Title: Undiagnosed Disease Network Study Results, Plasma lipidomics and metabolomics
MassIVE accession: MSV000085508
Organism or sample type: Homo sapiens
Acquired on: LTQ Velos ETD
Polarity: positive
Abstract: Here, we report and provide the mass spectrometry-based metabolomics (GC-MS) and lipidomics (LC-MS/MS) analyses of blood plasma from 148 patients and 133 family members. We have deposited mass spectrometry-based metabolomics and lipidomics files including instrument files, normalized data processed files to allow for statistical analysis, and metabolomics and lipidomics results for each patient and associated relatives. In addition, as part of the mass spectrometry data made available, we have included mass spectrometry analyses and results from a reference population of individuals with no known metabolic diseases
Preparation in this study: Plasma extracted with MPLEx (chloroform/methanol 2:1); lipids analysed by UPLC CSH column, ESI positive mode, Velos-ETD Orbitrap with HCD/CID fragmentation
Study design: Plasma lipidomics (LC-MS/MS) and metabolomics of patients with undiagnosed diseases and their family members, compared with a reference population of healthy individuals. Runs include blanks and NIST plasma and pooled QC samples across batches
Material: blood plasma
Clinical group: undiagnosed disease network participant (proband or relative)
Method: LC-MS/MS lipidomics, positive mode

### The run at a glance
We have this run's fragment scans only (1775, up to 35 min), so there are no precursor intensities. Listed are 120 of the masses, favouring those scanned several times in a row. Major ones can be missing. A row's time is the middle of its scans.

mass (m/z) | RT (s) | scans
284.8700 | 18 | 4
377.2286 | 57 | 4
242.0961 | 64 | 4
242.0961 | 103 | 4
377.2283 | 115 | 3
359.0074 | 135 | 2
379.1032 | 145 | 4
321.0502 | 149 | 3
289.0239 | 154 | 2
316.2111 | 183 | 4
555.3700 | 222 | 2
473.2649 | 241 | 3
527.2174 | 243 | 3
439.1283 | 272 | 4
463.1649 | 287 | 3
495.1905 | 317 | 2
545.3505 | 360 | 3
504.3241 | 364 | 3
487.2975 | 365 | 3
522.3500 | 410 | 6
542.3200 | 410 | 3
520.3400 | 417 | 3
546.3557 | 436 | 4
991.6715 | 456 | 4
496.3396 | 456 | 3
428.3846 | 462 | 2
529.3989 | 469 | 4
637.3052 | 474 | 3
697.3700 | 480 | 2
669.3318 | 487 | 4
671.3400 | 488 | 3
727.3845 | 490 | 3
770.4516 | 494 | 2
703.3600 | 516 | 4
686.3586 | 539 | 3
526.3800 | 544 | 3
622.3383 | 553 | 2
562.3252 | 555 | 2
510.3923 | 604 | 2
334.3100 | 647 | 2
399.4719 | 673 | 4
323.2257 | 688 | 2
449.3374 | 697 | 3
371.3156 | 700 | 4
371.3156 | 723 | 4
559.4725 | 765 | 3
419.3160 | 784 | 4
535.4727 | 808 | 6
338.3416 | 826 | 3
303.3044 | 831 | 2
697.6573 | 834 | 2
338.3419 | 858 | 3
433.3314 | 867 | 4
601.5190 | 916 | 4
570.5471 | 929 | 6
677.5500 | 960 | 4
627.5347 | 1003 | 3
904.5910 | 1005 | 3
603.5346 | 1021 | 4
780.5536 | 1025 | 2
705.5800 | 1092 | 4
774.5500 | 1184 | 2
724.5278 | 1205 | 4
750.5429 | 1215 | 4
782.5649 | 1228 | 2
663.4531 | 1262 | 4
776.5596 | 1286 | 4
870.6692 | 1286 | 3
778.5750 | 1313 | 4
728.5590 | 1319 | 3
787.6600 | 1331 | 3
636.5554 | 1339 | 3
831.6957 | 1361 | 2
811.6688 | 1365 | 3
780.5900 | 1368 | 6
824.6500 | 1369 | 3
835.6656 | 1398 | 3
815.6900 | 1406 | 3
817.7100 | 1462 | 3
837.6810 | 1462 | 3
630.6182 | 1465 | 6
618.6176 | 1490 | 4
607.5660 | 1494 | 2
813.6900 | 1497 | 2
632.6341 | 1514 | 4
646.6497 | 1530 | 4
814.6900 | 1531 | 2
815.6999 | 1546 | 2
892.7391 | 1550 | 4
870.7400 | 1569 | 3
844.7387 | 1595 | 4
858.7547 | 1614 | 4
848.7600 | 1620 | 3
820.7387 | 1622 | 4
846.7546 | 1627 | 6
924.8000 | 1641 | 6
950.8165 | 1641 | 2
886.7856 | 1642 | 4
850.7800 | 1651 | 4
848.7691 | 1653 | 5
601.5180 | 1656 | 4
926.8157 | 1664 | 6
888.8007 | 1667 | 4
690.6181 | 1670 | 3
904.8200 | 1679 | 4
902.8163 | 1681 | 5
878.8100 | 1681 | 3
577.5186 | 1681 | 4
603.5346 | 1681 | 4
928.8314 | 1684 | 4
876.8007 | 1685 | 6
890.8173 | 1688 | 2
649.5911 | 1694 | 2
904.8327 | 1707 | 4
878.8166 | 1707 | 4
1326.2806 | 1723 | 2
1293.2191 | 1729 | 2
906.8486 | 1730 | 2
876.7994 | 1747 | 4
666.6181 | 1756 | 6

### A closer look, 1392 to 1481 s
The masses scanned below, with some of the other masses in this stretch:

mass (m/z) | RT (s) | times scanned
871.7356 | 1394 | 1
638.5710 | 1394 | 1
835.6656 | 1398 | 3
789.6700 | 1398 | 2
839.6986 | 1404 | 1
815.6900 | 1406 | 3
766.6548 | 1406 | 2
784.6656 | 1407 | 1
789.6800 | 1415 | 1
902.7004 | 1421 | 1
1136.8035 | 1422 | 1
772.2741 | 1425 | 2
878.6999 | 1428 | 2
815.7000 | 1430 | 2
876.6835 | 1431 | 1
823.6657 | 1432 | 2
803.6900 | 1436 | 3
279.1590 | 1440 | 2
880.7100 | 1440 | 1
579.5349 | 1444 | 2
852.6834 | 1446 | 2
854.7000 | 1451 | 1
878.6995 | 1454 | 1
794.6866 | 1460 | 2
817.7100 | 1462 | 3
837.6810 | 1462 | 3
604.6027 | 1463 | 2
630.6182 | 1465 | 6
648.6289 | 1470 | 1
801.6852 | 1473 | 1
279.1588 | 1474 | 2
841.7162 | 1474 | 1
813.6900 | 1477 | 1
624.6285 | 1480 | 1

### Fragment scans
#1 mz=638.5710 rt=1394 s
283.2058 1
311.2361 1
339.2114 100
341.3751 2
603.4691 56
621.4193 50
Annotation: Ion formula probably C39H76NO5+. Some main peaks are unassigned, so the spectrum may be mixed.

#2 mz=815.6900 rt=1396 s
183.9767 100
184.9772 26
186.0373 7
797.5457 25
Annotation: Ion formula probably C47H94N2O6P+. The selected precursor is its M+2 isotope peak.

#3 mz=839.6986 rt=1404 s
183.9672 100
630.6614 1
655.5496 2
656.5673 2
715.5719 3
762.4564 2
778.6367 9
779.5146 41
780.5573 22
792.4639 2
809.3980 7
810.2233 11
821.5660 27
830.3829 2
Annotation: Ion formula probably C49H96N2O6P+. This scan alone may not settle the call.

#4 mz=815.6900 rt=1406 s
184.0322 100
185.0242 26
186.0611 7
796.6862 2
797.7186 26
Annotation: A weak lead: SM 42:2;O2, C47H93N2O6P, [M+H]+. The selected precursor is its M+2 isotope peak. (p = 0.54)

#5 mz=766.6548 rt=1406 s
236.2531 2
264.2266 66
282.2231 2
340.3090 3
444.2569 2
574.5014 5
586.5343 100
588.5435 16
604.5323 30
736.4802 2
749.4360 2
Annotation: Probably HexCer 40:1;O2, C46H89NO8, as [M+H-H2O]+. This scan alone may not settle the call. (p = 0.74)

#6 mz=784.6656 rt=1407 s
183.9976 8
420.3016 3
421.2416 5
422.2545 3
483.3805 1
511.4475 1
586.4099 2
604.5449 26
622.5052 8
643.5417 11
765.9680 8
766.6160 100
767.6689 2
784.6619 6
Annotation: Ion formula probably C46H90NO8+. This scan alone may not settle the call. Some main peaks are unassigned, so the spectrum may be mixed.

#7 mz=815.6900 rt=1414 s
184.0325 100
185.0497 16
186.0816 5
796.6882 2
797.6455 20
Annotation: Ion formula probably C47H94N2O6P+. The selected precursor is its M+2 isotope peak.

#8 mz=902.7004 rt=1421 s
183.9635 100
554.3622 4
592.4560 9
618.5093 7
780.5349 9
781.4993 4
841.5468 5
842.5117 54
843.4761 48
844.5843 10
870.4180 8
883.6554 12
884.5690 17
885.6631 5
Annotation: Ion formula probably C54H97NO7P+. This scan alone may not settle the call.

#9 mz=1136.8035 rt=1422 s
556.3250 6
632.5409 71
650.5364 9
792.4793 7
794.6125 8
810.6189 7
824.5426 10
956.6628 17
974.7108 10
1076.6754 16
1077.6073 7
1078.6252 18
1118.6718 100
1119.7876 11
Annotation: Ion formula probably C60H114NO18+. This scan alone may not settle the call.

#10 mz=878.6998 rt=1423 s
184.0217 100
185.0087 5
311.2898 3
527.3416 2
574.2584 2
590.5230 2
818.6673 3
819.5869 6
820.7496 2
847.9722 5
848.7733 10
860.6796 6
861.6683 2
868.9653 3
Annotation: Ion formula probably C52H97NO7P+. This scan alone may not settle the call. Some main peaks are unassigned, so the spectrum may be mixed.

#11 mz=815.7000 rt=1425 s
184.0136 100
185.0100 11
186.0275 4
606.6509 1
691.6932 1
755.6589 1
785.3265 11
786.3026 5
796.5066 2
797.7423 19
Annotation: Ion formula C47H96N2O6P+; adduct and structure open. This scan alone may not settle the call. (p = 0.91)

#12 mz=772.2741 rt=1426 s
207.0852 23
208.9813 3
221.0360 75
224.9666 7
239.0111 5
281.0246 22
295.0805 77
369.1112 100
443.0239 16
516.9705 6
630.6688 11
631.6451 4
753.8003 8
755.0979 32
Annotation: Likely siloxane background ion. This scan alone may not settle the call. (p = 0.93)

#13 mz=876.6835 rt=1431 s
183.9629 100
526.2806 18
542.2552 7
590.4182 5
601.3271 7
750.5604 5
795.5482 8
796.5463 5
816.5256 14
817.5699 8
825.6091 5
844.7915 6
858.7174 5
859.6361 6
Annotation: Ion formula probably C52H95NO7P+. This scan alone may not settle the call.

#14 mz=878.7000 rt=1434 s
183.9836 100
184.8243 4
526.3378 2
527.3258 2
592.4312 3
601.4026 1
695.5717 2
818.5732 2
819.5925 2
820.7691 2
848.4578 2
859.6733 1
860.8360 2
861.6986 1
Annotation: Ion formula probably C52H97NO7P+. Some main peaks are unassigned, so the spectrum may be mixed.

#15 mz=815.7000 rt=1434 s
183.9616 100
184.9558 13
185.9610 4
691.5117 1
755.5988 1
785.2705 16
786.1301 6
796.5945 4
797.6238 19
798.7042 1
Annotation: Ion formula probably C47H96N2O6P+. Some main peaks are unassigned, so the spectrum may be mixed.

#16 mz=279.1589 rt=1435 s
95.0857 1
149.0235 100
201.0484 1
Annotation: Likely formula C16H22O4 ([M+H]+, ion C16H23O4+). (p = 0.98) Class: Benzene and substituted derivatives.

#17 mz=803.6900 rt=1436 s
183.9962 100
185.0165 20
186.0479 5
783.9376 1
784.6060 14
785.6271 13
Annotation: Ion formula probably C46H94N2O6P+. The selected precursor is its M+2 isotope peak.

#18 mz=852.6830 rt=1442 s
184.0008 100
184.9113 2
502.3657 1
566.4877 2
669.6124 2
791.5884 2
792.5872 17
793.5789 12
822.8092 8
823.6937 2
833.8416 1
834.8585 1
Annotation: Probably PC O-42:4, C50H94NO7P, as [M+H]+. This scan alone may not settle the call. (p = 0.75)

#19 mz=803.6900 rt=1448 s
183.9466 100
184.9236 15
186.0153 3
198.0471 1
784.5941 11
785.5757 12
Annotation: Ion formula probably C46H94N2O6P+. The selected precursor is its M+2 isotope peak.

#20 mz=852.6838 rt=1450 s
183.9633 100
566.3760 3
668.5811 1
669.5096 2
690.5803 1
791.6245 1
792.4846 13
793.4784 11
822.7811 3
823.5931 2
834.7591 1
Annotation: A weak lead: PC O-42:4, C50H94NO7P, [M+H]+. (p = 0.56)

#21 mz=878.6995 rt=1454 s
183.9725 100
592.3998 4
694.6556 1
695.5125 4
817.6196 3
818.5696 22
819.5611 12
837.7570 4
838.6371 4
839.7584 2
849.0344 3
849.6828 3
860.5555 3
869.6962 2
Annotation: Ion formula probably C52H97NO7P+. This scan alone may not settle the call. Some main peaks are unassigned, so the spectrum may be mixed.

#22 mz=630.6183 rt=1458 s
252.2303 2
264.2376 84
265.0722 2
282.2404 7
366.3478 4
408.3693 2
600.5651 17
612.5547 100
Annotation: Ion formula probably C42H80NO2+. This scan alone may not settle the call. Some main peaks are unassigned, so the spectrum may be mixed.

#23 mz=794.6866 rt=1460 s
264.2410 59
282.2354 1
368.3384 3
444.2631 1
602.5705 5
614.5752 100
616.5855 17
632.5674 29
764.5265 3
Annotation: Ion formula C48H92NO7+; adduct and structure open. This scan alone may not settle the call.

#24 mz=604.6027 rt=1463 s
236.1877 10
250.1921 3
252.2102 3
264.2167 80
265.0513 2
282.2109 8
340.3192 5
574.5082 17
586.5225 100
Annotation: Ion formula C40H78NO2+; adduct and structure open. This scan alone may not settle the call. Some main peaks are unassigned, so the spectrum may be mixed.

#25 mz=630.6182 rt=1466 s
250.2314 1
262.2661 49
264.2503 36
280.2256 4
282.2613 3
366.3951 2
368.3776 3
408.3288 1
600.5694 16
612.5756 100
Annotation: Ion formula C42H80NO2+; adduct and structure open. This scan alone may not settle the call. Some main peaks are unassigned, so the spectrum may be mixed.

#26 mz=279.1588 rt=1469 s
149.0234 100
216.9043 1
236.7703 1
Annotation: Likely formula C16H22O4 ([M+H]+, ion C16H23O4+). (p = 0.79). Class: Benzene and substituted derivatives.
Possible structures for C16H22O4 [M+H]+ (probability):
Dibutyl phthalate, CCCCOC(=O)c1ccccc1C(=O)OCCCC (0.27)
Diisobutyl phthalate, CC(C)COC(=O)c1ccccc1C(=O)OCC(C)C (0.06)
Octyl hydrogen phthalate, CCCCCCCCOC(=O)c1ccccc1C(=O)O (0.06)
none of these (0.61)

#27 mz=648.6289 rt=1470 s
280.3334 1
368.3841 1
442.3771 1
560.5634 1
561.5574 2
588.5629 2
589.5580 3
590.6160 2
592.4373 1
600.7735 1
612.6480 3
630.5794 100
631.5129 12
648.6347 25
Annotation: Ion formula C42H82NO3+; adduct and structure open. This scan alone may not settle the call. Some main peaks are unassigned, so the spectrum may be mixed.

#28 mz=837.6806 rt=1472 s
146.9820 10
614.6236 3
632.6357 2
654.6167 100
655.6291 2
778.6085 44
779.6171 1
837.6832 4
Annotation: Neutral losses: C3H9N to 778.6085. Fragments: 778.6085 C44H86NNaO6P+, 146.9820 C2H5NaO4P+. Probably SM 42:1;O2, C47H95N2O6P, as [M+Na]+. (p = 0.83)

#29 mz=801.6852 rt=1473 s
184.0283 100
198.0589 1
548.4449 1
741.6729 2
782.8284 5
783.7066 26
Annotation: Ion formula probably C46H94N2O6P+. This scan alone may not settle the call. (p = 0.70)

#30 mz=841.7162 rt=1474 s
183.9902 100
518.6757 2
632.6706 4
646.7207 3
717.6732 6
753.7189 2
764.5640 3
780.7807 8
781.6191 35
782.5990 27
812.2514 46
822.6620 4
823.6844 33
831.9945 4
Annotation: Ion formula probably C49H98N2O6P+. This scan alone may not settle the call.

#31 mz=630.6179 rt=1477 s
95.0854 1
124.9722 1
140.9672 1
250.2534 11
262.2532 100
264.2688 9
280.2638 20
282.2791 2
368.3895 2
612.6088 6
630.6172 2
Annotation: A weak lead: Cer 42:2;O2, C42H81NO3, [M+H-H2O]+. (p = 0.65)

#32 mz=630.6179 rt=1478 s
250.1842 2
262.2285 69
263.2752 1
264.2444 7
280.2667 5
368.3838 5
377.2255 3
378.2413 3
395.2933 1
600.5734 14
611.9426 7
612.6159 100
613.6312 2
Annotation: Ion formula probably C42H80NO2+. This scan alone may not settle the call.

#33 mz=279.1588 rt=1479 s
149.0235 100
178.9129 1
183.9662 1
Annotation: Likely formula C16H22O4 ([M+H]+, ion C16H23O4+). (p = 0.80). Class: Benzene and substituted derivatives.
Possible structures for C16H22O4 [M+H]+ (probability):
Dibutyl phthalate, CCCCOC(=O)c1ccccc1C(=O)OCCCC (0.27)
Diisobutyl phthalate, CC(C)COC(=O)c1ccccc1C(=O)OCC(C)C (0.07)
Octyl hydrogen phthalate, CCCCCCCCOC(=O)c1ccccc1C(=O)O (0.06)
none of these (0.60)

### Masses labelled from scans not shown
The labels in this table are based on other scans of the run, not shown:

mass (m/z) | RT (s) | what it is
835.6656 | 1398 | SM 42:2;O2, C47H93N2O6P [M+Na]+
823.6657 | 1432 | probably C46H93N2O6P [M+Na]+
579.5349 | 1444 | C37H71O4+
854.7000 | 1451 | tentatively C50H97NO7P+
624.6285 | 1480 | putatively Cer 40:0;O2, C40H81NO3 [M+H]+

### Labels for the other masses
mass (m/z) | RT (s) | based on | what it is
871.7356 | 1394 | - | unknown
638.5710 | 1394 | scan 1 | tentatively C39H76NO5+ (the spectrum may be mixed)
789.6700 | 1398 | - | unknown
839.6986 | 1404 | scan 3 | tentatively C49H96N2O6P+
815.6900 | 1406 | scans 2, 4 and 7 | perhaps an isotope peak of C47H94N2O6P+
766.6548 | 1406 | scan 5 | likely HexCer 40:1;O2, C46H89NO8 [M+H-H2O]+
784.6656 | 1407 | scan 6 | tentatively C46H90NO8+ (the spectrum may be mixed)
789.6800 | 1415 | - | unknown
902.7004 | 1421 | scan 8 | tentatively C54H97NO7P+
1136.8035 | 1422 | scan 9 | tentatively C60H114NO18+
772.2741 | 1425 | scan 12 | probably a siloxane background ion
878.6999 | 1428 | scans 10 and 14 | tentatively C52H97NO7P+ (the spectrum may be mixed)
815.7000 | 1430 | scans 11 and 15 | probably C47H96N2O6P+
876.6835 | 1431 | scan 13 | tentatively C52H95NO7P+
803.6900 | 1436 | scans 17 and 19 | perhaps an isotope peak of C46H94N2O6P+
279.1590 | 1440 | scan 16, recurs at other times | probably C16H22O4 [M+H]+ (perhaps background, or a peak's tail)
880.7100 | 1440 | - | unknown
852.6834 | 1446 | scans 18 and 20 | likely PC O-42:4, C50H94NO7P [M+H]+
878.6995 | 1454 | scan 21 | tentatively C52H97NO7P+ (the spectrum may be mixed)
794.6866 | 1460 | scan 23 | probably C48H92NO7+
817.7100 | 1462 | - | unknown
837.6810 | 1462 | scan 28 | likely SM 42:1;O2, C47H95N2O6P [M+Na]+
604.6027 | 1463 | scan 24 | probably C40H78NO2+ (the spectrum may be mixed)
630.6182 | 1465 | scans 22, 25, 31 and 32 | tentatively Cer 42:2;O2, C42H81NO3 [M+H-H2O]+
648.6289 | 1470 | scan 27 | probably C42H82NO3+ (the spectrum may be mixed)
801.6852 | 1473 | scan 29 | tentatively C46H94N2O6P+
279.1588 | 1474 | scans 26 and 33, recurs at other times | probably C16H22O4 [M+H]+ (perhaps background, or a peak's tail)
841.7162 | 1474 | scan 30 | tentatively C49H98N2O6P+
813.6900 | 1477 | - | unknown